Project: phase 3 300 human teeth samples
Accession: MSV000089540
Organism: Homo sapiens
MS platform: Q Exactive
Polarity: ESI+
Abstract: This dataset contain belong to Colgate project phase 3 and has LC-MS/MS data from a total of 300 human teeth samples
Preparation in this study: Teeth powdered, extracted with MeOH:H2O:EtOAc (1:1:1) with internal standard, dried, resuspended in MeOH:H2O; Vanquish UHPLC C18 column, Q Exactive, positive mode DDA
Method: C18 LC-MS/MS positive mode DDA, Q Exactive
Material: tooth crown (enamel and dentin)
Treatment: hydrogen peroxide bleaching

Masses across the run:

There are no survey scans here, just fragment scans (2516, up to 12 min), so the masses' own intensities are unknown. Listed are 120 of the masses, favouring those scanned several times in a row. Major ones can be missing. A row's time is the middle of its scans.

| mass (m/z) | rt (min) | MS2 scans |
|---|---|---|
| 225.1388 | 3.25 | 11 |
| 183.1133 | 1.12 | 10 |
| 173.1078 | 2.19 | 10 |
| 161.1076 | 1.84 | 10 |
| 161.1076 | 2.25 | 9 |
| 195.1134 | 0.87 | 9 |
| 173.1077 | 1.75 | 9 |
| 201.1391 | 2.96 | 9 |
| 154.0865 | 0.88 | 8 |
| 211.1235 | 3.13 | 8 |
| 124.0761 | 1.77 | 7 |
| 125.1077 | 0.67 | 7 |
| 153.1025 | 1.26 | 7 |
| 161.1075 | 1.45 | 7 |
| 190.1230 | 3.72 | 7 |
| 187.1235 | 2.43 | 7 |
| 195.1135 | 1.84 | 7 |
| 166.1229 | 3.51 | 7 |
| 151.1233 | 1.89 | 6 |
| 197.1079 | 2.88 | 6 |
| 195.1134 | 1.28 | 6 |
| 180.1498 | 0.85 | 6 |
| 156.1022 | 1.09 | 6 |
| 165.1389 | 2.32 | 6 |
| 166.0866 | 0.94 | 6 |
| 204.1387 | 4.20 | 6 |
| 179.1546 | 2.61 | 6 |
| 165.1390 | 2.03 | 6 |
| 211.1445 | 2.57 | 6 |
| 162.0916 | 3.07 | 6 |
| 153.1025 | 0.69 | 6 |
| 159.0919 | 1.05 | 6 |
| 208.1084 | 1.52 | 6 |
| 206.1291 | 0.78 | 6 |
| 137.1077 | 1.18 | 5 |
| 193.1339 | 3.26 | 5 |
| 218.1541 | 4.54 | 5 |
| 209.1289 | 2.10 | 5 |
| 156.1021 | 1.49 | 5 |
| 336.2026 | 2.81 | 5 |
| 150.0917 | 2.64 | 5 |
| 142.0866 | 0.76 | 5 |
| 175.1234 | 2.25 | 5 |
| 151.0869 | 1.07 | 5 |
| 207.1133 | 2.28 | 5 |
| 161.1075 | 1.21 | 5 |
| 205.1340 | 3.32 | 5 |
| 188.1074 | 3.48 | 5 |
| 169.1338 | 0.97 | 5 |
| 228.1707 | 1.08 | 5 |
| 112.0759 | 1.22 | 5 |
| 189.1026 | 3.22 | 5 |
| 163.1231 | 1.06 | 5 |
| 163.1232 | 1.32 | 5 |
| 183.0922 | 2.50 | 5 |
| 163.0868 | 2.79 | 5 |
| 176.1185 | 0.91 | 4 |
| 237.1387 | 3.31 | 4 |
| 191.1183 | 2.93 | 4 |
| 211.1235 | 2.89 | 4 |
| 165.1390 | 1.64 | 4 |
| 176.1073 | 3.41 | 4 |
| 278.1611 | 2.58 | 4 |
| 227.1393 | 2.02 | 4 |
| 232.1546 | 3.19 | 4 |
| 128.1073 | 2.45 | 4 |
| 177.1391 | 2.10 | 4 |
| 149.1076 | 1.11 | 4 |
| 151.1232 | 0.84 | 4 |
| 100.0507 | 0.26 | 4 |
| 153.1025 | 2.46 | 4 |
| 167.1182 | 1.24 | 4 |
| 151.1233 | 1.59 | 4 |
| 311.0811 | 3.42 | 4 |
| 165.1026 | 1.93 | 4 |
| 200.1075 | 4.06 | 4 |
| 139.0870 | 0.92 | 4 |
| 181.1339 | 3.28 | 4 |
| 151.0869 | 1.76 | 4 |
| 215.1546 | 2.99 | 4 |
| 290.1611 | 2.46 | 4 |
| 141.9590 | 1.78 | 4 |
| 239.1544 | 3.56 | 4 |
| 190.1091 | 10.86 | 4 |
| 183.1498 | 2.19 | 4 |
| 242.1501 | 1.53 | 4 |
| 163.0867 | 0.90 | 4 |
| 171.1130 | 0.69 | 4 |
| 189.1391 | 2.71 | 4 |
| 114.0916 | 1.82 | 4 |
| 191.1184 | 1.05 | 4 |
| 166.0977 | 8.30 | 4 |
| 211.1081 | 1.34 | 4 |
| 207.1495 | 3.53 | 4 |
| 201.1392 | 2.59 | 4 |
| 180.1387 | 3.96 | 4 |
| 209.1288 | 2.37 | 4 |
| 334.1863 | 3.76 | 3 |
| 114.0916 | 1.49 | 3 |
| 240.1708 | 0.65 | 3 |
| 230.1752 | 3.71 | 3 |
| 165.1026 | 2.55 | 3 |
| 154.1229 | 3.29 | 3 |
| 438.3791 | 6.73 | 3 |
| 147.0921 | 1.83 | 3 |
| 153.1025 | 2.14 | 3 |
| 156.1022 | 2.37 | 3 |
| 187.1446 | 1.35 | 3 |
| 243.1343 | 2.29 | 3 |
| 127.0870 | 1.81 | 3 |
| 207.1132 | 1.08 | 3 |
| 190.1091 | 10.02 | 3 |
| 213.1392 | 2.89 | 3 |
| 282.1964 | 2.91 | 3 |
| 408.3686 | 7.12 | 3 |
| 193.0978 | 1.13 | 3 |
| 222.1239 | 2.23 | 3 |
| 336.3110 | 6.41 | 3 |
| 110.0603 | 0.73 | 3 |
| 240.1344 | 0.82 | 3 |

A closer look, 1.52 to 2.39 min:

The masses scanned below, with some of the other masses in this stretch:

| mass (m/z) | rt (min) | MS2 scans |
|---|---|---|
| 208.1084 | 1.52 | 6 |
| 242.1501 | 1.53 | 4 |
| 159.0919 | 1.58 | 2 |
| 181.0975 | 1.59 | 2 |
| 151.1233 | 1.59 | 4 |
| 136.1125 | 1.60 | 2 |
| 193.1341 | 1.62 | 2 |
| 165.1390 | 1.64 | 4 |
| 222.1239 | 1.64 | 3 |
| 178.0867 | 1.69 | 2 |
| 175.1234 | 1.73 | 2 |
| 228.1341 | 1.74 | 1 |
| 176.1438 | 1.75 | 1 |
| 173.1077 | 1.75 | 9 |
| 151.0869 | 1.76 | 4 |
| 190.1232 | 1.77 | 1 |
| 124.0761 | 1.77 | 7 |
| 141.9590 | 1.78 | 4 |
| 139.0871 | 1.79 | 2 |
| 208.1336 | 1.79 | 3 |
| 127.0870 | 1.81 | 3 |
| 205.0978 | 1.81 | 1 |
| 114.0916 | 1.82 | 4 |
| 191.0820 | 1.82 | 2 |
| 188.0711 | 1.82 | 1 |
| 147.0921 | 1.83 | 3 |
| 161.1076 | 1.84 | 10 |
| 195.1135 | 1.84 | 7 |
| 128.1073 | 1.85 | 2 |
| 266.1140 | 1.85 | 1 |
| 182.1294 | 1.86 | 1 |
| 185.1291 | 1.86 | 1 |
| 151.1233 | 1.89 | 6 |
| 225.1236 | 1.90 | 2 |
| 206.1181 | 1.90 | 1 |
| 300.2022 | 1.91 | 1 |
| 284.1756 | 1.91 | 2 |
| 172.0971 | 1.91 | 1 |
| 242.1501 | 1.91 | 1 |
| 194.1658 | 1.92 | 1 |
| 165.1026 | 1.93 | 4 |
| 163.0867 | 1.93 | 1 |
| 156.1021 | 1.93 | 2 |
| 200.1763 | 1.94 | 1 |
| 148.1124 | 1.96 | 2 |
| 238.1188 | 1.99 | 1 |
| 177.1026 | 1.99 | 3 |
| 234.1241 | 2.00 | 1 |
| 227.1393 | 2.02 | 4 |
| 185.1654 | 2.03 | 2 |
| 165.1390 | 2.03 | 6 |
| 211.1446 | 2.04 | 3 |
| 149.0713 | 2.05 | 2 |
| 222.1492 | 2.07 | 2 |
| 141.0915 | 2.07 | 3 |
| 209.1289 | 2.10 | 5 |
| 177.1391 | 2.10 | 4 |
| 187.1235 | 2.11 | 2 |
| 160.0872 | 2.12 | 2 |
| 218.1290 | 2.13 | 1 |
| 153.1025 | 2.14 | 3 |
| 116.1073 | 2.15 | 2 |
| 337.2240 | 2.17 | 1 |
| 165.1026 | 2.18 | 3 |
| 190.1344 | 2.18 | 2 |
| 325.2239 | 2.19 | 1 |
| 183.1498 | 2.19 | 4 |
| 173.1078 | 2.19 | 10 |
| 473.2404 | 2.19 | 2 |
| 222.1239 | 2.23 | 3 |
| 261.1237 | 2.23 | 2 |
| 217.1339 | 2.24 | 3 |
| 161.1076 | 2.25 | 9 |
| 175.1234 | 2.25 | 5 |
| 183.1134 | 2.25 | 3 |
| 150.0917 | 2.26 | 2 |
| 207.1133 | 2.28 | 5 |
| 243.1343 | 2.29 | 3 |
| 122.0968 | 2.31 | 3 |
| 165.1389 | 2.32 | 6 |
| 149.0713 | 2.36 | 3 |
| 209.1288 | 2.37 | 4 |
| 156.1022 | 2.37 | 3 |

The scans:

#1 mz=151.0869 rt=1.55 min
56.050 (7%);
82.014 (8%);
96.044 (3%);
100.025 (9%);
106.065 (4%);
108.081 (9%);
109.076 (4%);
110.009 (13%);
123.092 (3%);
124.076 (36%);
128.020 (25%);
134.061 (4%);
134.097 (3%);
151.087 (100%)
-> The ion is C8H11N2O+. (p = 0.96).
Assigned peaks: 151.087 C8H11N2O+ precursor | 134.061 C8H8NO+ | 124.076 C7H10NO+ | 123.092 C7H11N2+ | 109.076 C6H9N2+ | 108.081 C7H10N+ | 106.065 C7H8N+ | 96.044 C5H6NO+ | 56.050 C3H6N+

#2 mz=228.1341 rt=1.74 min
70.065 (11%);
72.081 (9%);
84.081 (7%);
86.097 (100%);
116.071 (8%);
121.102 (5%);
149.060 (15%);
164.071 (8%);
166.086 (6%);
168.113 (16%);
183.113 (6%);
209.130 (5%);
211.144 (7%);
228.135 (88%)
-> Tentative composition C10H18N3O3+. This ion alone may not settle the call. (p = 0.56).
Assigned peaks: 228.135 C10H18N3O3+ precursor | 183.113 C9H15N2O2+ | 168.113 C8H14N3O+ | 166.086 C9H12NO2+ | 164.071 C9H10NO2+ | 149.060 C9H9O2+ | 121.102 C9H13+ | 116.071 C5H10NO2+ | 86.097 C5H12N+ | 84.081 C5H10N+ | 72.081 C4H10N+ | 70.065 C4H8N+

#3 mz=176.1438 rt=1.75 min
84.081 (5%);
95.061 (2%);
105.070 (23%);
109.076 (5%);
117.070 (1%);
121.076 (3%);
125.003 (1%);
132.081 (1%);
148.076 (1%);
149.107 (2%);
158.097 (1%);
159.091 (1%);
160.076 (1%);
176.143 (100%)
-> The ion is C12H18N+. (p = 1.00).
Assigned peaks: 176.143 C12H18N+ precursor | 132.081 C9H10N+ | 117.070 C9H9+ | 105.070 C8H9+ | 84.081 C5H10N+

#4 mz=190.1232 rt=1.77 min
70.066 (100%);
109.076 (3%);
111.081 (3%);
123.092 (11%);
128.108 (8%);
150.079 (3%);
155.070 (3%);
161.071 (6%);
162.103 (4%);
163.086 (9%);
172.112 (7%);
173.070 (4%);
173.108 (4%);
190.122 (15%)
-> The ion is C12H16NO+. (p = 0.92).
Assigned peaks: 190.122 C12H16NO+ precursor | 172.112 C12H14N+ | 70.066 C4H8N+

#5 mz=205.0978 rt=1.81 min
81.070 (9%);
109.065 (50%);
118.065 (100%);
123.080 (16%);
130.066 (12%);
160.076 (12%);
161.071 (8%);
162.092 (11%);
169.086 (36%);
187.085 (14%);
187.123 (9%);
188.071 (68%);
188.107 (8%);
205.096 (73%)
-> The ion is C11H13N2O2+. (p = 1.00).
Assigned peaks: 205.096 C11H13N2O2+ precursor | 188.071 C11H10NO2+ | 162.092 C10H12NO+ | 161.071 C9H9N2O+ | 160.076 C10H10NO+ | 130.066 C9H8N+ | 123.080 C8H11O+ | 118.065 C8H8N+ | 109.065 C7H9O+ | 81.070 C6H9+

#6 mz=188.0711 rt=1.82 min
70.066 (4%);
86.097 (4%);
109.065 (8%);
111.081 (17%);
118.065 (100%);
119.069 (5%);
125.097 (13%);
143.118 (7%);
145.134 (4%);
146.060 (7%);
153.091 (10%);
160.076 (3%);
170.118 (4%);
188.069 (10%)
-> The ion is C11H10NO2+. (p = 0.93).
Assigned peaks: 188.069 C11H10NO2+ precursor | 146.060 C9H8NO+ | 118.065 C8H8N+

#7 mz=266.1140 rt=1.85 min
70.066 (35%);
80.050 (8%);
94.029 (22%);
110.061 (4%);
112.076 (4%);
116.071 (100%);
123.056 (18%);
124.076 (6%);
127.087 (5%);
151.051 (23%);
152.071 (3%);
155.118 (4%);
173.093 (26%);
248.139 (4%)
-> Ion C12H16N3O4+, likely [M+H]+ of C12H15N3O4; structure open. (p = 0.96). Class: Carboxylic acids and derivatives.
Ranked candidates for C12H15N3O4 [M+H]+: O=C(NCC(=O)N1CCCC1C(=O)O)c1ccc[nH]1 (in silico): 21% | not listed: 79%
Assigned peaks: 173.093 C7H13N2O3+ | 151.051 C7H7N2O2+ | 127.087 C6H11N2O+ | 124.076 C7H10NO+ | 123.056 C6H7N2O+ | 116.071 C5H10NO2+ | 112.076 C6H10NO+ | 94.029 C5H4NO+ | 80.050 C5H6N+ | 70.066 C4H8N+

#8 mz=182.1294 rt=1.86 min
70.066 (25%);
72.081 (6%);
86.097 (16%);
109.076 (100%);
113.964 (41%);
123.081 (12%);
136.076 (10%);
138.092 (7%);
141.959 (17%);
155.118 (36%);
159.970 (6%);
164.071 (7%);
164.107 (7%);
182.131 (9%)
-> Tentative composition C9H16N3O+. This ion alone may not settle the call. (p = 0.64).
Assigned peaks: 182.131 C9H16N3O+ precursor | 155.118 C8H15N2O+ | 138.092 C8H12NO+ | 136.076 C8H10NO+ | 123.081 C8H11O+ | 109.076 C6H9N2+ | 86.097 C5H12N+ | 72.081 C4H10N+ | 70.066 C4H8N+

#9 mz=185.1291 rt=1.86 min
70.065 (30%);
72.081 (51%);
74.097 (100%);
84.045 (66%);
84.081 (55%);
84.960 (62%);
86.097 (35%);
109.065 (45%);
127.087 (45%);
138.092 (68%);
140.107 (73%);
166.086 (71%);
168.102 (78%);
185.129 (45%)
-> Ion C9H17N2O2+, likely [M+H]+ of C9H16N2O2; structure open. (p = 0.76).
Assigned peaks: 185.129 C9H17N2O2+ precursor | 168.102 C9H14NO2+ | 140.107 C8H14NO+ | 138.092 C8H12NO+ | 127.087 C6H11N2O+ | 109.065 C7H9O+ | 86.097 C5H12N+ | 84.081 C5H10N+ | 84.045 C4H6NO+ | 74.097 C4H12N+ | 72.081 C4H10N+ | 70.065 C4H8N+

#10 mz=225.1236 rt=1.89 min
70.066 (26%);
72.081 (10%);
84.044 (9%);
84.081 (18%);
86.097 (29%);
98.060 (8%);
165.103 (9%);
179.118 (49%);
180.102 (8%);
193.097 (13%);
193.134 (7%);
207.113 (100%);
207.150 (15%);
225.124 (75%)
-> The ion is C11H17N2O3+. This scan alone may not settle the call. (p = 0.97).
Assigned peaks: 225.124 C11H17N2O3+ precursor | 207.113 C11H15N2O2+ | 193.097 C10H13N2O2+ | 180.102 C10H14NO2+ | 179.118 C10H15N2O+ | 165.103 C9H13N2O+ | 98.060 C5H8NO+ | 86.097 C5H12N+ | 84.081 C5H10N+ | 84.044 C4H6NO+ | 72.081 C4H10N+ | 70.066 C4H8N+

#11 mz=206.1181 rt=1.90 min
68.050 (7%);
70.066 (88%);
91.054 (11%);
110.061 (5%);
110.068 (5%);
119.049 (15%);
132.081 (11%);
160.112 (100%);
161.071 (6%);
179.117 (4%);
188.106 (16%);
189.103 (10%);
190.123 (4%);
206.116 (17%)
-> Ion C12H16NO2+, likely [M+H]+ of C12H15NO2; structure open. (p = 0.96).
Ranked candidates for C12H15NO2 [M+H]+: (3-methylphenyl) pyrrolidine-2-carboxylate, Cc1cccc(OC(=O)C2CCCN2)c1: 5% | O=C(C1CCCN1)C(O)c1ccccc1 (in silico): 5% | not listed: 90%
Assigned peaks: 206.116 C12H16NO2+ precursor | 160.112 C11H14N+ | 132.081 C9H10N+ | 119.049 C8H7O+ | 110.061 C6H8NO+ | 91.054 C7H7+ | 70.066 C4H8N+ | 68.050 C4H6N+

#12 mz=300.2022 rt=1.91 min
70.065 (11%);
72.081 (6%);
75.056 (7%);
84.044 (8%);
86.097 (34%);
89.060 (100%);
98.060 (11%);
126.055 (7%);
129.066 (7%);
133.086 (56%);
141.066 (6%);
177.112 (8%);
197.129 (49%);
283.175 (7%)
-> The ion is C12H30NO7+. (p = 1.00).
Assigned peaks: 283.175 C12H27O7+ | 133.086 C6H13O3+ | 89.060 C4H9O2+

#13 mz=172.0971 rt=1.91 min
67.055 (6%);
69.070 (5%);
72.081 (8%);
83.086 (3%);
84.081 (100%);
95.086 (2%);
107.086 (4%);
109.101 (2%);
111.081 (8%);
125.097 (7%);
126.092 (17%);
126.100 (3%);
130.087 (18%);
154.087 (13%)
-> Ion C8H14NO3+, likely [M+H]+ of C8H13NO3; structure open. (p = 0.97). Class: Carboxylic acids and derivatives.
Assigned peaks: 154.087 C8H12NO2+ | 130.087 C6H12NO2+ | 126.092 C7H12NO+ | 111.081 C7H11O+ | 84.081 C5H10N+ | 72.081 C4H10N+ | 69.070 C5H9+ | 67.055 C5H7+

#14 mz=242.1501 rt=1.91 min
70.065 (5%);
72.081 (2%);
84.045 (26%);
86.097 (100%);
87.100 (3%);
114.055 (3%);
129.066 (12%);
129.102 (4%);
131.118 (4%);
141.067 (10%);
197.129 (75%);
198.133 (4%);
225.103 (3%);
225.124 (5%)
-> Tentatively CC(C)CC1NC(=O)C(CCC(N)=O)NC1=O or a related isomer (C11H19N3O3, [M+H]+). (p = 0.51). Class: Carboxylic acids and derivatives.
Assigned peaks: 225.124 C11H17N2O3+ | 197.129 C10H17N2O2+ | 141.067 C6H9N2O2+ | 129.066 C5H9N2O2+ | 86.097 C5H12N+ | 84.045 C4H6NO+ | 70.065 C4H8N+

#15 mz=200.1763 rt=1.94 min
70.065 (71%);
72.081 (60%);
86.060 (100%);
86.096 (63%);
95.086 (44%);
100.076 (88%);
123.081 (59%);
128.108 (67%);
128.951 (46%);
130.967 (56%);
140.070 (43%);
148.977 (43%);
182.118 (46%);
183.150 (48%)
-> Tentative composition C10H22N3O+. (p = 0.52).
Assigned peaks: 183.150 C10H19N2O+ | 128.108 C7H14NO+ | 100.076 C5H10NO+ | 95.086 C7H11+ | 86.096 C5H12N+ | 86.060 C4H8NO+ | 72.081 C4H10N+ | 70.065 C4H8N+

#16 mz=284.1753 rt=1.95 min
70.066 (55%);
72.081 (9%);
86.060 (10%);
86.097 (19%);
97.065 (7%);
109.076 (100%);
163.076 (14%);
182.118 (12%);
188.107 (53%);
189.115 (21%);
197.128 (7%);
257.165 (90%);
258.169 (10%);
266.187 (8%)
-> The ion is C17H22N3O+. (p = 0.96).
Assigned peaks: 257.165 C16H21N2O+ | 189.115 C12H15NO+• | 188.107 C12H14NO+ | 109.076 C6H9N2+ | 97.065 C6H9O+ | 86.097 C5H12N+ | 86.060 C4H8NO+ | 72.081 C4H10N+ | 70.066 C4H8N+

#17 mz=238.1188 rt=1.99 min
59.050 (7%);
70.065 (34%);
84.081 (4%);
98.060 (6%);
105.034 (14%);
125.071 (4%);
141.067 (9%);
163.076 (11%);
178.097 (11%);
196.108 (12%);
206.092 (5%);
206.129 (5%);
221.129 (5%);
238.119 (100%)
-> The ion is C11H16N3O3+. (p = 0.97).
Assigned peaks: 238.119 C11H16N3O3+ precursor | 206.092 C10H12N3O2+ | 196.108 C9H14N3O2+ | 178.097 C9H12N3O+ | 163.076 C10H11O2+ | 141.067 C6H9N2O2+ | 125.071 C6H9N2O+ | 105.034 C7H5O+ | 98.060 C5H8NO+ | 84.081 C5H10N+ | 70.065 C4H8N+ | 59.050 C3H7O+

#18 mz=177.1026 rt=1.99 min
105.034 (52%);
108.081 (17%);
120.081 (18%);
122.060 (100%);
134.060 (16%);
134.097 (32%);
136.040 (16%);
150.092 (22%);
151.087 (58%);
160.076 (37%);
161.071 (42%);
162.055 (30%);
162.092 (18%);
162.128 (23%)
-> Tentative composition C10H13N2O+. (p = 0.72).
Assigned peaks: 161.071 C9H9N2O+ | 160.076 C10H10NO+ | 151.087 C8H11N2O+ | 150.092 C9H12NO+ | 134.097 C9H12N+ | 134.060 C8H8NO+ | 122.060 C7H8NO+ | 120.081 C8H10N+ | 108.081 C7H10N+ | 105.034 C7H5O+

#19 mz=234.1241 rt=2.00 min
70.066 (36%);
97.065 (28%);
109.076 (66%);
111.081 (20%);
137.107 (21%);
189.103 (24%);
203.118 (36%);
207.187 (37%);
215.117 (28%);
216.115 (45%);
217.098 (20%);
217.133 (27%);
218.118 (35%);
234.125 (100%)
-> Tentative composition C12H16N3O2+. (p = 0.77).
Assigned peaks: 234.125 C12H16N3O2+ precursor | 217.098 C12H13N2O2+ | 216.115 C12H14N3O+ | 189.103 C11H13N2O+ | 137.107 C8H13N2+ | 109.076 C6H9N2+ | 97.065 C6H9O+ | 70.066 C4H8N+

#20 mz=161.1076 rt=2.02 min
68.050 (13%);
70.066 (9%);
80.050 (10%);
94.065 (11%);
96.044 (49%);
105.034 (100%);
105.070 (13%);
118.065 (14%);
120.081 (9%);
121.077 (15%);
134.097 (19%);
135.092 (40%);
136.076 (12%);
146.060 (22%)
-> Tentative composition C10H13N2+. Much of the strong signal is not assigned to this ion.

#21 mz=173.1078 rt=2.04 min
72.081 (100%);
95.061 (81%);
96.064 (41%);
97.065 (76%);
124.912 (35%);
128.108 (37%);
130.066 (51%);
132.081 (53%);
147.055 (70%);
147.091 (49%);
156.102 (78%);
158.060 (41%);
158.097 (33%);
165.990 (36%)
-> Tentative composition C11H13N2+. This scan alone may not settle the call. Much of the strong signal is not assigned to this ion.

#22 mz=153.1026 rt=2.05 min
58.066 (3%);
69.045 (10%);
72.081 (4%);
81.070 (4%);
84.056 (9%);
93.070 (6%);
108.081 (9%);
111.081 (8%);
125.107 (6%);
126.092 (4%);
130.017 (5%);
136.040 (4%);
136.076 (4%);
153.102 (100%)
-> Ion C8H13N2O+, likely [M+H]+ of C8H12N2O; structure open. (p = 0.78).
Assigned peaks: 153.102 C8H13N2O+ precursor | 136.076 C8H10NO+ | 126.092 C7H12NO+ | 125.107 C7H13N2+ | 111.081 C7H11O+ | 108.081 C7H10N+ | 93.070 C7H9+ | 81.070 C6H9+ | 72.081 C4H10N+ | 69.045 C3H5N2+ | 58.066 C3H8N+

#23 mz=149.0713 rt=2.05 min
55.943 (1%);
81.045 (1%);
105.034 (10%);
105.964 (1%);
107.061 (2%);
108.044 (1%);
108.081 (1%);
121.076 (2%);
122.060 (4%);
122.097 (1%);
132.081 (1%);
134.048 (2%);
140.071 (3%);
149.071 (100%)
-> Ion C8H9N2O+, likely [M+H]+ of C8H8N2O; structure open. (p = 0.83).
Assigned peaks: 149.071 C8H9N2O+ precursor | 134.048 C7H6N2O+• | 122.060 C7H8NO+ | 121.076 C7H9N2+ | 108.044 C6H6NO+ | 107.061 C6H7N2+ | 105.034 C7H5O+ | 81.045 C4H5N2+

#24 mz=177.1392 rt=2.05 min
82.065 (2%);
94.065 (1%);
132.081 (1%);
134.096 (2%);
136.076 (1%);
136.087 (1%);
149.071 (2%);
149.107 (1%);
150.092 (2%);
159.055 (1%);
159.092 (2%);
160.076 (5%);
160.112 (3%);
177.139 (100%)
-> The ion is C11H17N2+. This scan alone may not settle the call.

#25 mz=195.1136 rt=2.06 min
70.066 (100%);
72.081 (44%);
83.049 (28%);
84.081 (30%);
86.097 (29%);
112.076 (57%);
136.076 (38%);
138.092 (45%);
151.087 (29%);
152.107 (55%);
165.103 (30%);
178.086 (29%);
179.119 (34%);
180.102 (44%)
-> Ion C10H15N2O2+, likely [M+H]+ of C10H14N2O2; structure open. (p = 0.72).
Assigned peaks: 178.086 C10H12NO2+ | 165.103 C9H13N2O+ | 152.107 C9H14NO+ | 151.087 C8H11N2O+ | 138.092 C8H12NO+ | 136.076 C8H10NO+ | 112.076 C6H10NO+ | 86.097 C5H12N+ | 84.081 C5H10N+ | 83.049 C5H7O+ | 72.081 C4H10N+ | 70.066 C4H8N+

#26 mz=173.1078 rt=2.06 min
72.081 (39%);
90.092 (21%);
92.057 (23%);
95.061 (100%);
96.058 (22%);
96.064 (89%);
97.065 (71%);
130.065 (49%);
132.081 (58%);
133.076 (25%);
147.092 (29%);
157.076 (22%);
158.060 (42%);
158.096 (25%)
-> Tentative composition C11H13N2+. This scan alone may not settle the call.

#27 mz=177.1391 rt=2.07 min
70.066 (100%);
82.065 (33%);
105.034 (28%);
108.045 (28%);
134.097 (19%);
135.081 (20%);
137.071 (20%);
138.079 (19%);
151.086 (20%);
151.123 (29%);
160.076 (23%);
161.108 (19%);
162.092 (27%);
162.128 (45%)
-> Tentative composition C11H17N2+. This scan alone may not settle the call. Much of the strong signal is not assigned to this ion.

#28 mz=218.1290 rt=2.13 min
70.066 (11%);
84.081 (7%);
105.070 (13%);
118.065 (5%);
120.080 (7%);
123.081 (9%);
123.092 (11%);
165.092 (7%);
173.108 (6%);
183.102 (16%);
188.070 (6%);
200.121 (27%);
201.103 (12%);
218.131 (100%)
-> Tentative composition C12H16N3O+. (p = 0.89).
Assigned peaks: 218.131 C12H16N3O+ precursor | 201.103 C12H13N2O+ | 173.108 C11H13N2+ | 123.092 C7H11N2+ | 123.081 C8H11O+ | 120.080 C8H10N+ | 118.065 C8H8N+ | 105.070 C8H9+ | 84.081 C5H10N+ | 70.066 C4H8N+

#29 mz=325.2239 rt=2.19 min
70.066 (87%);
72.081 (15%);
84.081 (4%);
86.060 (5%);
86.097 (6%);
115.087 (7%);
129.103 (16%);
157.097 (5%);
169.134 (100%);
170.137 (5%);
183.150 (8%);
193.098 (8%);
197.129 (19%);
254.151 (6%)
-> Ion C16H29N4O3+, likely [M+H]+ of C16H28N4O3; structure open. (p = 0.90).
Assigned peaks: 254.151 C12H20N3O3+ | 197.129 C10H17N2O2+ | 193.098 C10H13N2O2+ | 183.150 C10H19N2O+ | 169.134 C9H17N2O+ | 157.097 C7H13N2O2+ | 129.103 C6H13N2O+ | 115.087 C5H11N2O+ | 86.097 C5H12N+ | 86.060 C4H8NO+ | 84.081 C5H10N+ | 72.081 C4H10N+ | 70.066 C4H8N+

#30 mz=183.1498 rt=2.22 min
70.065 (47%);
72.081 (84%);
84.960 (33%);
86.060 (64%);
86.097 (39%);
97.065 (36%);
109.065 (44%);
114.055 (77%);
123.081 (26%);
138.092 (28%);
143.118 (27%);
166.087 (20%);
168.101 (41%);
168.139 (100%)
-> Tentative composition C10H19N2O+. This scan alone may not settle the call. (p = 0.82).
Assigned peaks: 143.118 C7H15N2O+ | 138.092 C8H12NO+ | 123.081 C8H11O+ | 109.065 C7H9O+ | 97.065 C6H9O+ | 86.097 C5H12N+ | 86.060 C4H8NO+ | 72.081 C4H10N+ | 70.065 C4H8N+

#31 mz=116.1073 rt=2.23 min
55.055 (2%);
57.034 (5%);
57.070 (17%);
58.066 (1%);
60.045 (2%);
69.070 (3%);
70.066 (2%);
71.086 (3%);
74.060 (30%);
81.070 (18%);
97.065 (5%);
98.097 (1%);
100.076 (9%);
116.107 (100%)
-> The ion is C6H14NO+. (p = 1.00).
Assigned peaks: 116.107 C6H14NO+ precursor | 100.076 C5H10NO+ | 98.097 C6H12N+ | 81.070 C6H9+ | 74.060 C3H8NO+ | 71.086 C5H11+ | 70.066 C4H8N+ | 69.070 C5H9+ | 60.045 C2H6NO+ | 58.066 C3H8N+ | 57.070 C4H9+ | 57.034 C3H5O+ | 55.055 C4H7+

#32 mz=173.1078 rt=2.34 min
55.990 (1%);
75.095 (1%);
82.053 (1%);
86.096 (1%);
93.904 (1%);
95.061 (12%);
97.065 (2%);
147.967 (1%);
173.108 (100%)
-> The ion is C11H13N2+. (p = 0.98).
Assigned peaks: 173.108 C11H13N2+ precursor | 95.061 C5H7N2+

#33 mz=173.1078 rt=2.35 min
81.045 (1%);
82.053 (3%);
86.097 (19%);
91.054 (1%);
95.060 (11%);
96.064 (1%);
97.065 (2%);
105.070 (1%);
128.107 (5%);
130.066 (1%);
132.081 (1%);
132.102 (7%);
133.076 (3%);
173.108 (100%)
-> Tentative composition C11H13N2+.

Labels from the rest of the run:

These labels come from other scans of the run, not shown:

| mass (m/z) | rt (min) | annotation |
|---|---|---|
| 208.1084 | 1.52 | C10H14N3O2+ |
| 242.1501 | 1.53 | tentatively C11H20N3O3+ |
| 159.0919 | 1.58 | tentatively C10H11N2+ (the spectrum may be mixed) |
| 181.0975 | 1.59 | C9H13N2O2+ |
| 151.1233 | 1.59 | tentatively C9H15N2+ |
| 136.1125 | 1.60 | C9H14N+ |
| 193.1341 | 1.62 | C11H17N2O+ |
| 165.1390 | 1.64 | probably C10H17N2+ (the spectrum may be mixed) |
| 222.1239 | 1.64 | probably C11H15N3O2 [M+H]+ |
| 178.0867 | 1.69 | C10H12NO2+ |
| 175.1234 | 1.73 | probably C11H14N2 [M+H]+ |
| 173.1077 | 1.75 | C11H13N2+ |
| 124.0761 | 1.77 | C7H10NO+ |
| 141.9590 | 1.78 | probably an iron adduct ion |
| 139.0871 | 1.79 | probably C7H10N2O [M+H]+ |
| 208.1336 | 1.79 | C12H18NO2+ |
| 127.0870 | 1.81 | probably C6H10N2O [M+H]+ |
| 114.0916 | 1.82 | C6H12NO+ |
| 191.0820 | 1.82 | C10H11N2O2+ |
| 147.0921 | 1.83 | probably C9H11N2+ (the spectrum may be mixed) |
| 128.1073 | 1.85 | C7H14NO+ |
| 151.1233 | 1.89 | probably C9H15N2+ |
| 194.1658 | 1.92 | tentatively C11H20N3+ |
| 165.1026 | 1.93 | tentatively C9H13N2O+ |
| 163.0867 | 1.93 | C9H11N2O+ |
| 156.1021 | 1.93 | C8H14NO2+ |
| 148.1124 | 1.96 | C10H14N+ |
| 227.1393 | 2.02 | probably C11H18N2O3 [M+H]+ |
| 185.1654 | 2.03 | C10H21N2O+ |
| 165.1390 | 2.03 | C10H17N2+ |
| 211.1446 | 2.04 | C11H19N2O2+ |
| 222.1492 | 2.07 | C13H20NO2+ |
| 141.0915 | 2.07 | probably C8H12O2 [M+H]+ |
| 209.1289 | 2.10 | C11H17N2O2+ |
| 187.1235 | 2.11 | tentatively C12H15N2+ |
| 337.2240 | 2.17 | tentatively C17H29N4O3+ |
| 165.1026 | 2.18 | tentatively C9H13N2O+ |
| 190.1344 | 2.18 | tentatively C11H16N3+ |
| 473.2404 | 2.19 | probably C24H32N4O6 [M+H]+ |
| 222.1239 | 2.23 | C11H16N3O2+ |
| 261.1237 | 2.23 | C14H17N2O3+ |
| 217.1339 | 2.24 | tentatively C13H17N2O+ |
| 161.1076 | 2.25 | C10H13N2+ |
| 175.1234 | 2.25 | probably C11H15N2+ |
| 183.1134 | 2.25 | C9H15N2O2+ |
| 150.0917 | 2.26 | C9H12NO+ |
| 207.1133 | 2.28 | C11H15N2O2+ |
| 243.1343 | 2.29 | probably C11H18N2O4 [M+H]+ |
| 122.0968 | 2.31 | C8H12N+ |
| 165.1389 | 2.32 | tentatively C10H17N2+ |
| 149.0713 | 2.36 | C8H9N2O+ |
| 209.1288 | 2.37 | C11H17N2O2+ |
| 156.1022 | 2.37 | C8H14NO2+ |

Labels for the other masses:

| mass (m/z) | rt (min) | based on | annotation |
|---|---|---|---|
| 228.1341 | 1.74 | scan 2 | tentatively C10H18N3O3+ |
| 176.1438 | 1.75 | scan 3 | C12H18N+ |
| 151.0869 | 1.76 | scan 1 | C8H11N2O+ |
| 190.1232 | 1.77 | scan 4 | C12H16NO+ |
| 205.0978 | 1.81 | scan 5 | C11H13N2O2+ |
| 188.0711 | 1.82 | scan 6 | C11H10NO2+ |
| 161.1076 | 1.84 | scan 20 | tentatively C10H13N2+ (the spectrum may be mixed) |
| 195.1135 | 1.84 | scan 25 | probably C10H14N2O2 [M+H]+ |
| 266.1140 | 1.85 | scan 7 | probably C12H15N3O4 [M+H]+ |
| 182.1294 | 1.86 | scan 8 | tentatively C9H16N3O+ |
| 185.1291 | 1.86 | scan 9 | probably C9H16N2O2 [M+H]+ |
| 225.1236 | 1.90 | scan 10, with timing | probably [M+H-NH3]+ of the molecule that gives 242.1501 (tentatively CC(C)CC1NC(=O)C(CCC(N)=O)NC1=O or an isomer) |
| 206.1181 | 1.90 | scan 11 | probably C12H15NO2 [M+H]+ |
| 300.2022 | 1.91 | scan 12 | C12H30NO7+ |
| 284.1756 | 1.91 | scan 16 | C17H22N3O+ |
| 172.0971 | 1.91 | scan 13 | probably C8H13NO3 [M+H]+ |
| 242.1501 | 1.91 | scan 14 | tentatively CC(C)CC1NC(=O)C(CCC(N)=O)NC1=O or an isomer, C11H19N3O3 [M+H]+ |
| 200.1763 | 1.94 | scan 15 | tentatively C10H22N3O+ |
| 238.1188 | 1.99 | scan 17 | C11H16N3O3+ |
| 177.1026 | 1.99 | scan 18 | tentatively C10H13N2O+ |
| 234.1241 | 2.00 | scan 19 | tentatively C12H16N3O2+ |
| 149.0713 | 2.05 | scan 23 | probably C8H8N2O [M+H]+ |
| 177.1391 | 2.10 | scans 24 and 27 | probably C11H17N2+ |
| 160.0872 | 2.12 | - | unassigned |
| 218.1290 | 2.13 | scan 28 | tentatively C12H16N3O+ |
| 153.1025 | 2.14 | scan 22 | probably C8H12N2O [M+H]+ |
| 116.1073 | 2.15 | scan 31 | C6H14NO+ |
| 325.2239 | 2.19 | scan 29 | probably C16H28N4O3 [M+H]+ |
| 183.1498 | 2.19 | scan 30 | tentatively C10H19N2O+ |
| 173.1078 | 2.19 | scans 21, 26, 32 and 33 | tentatively C11H13N2+ (the spectrum may be mixed) |

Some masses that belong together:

- At 1.91 min, 2 masses probably come from one molecule, tentatively CC(C)CC1NC(=O)C(CCC(N)=O)NC1=O or an isomer (C11H19N3O3): 242.1501 [M+H]+ and 225.1236 [M+H-NH3]+.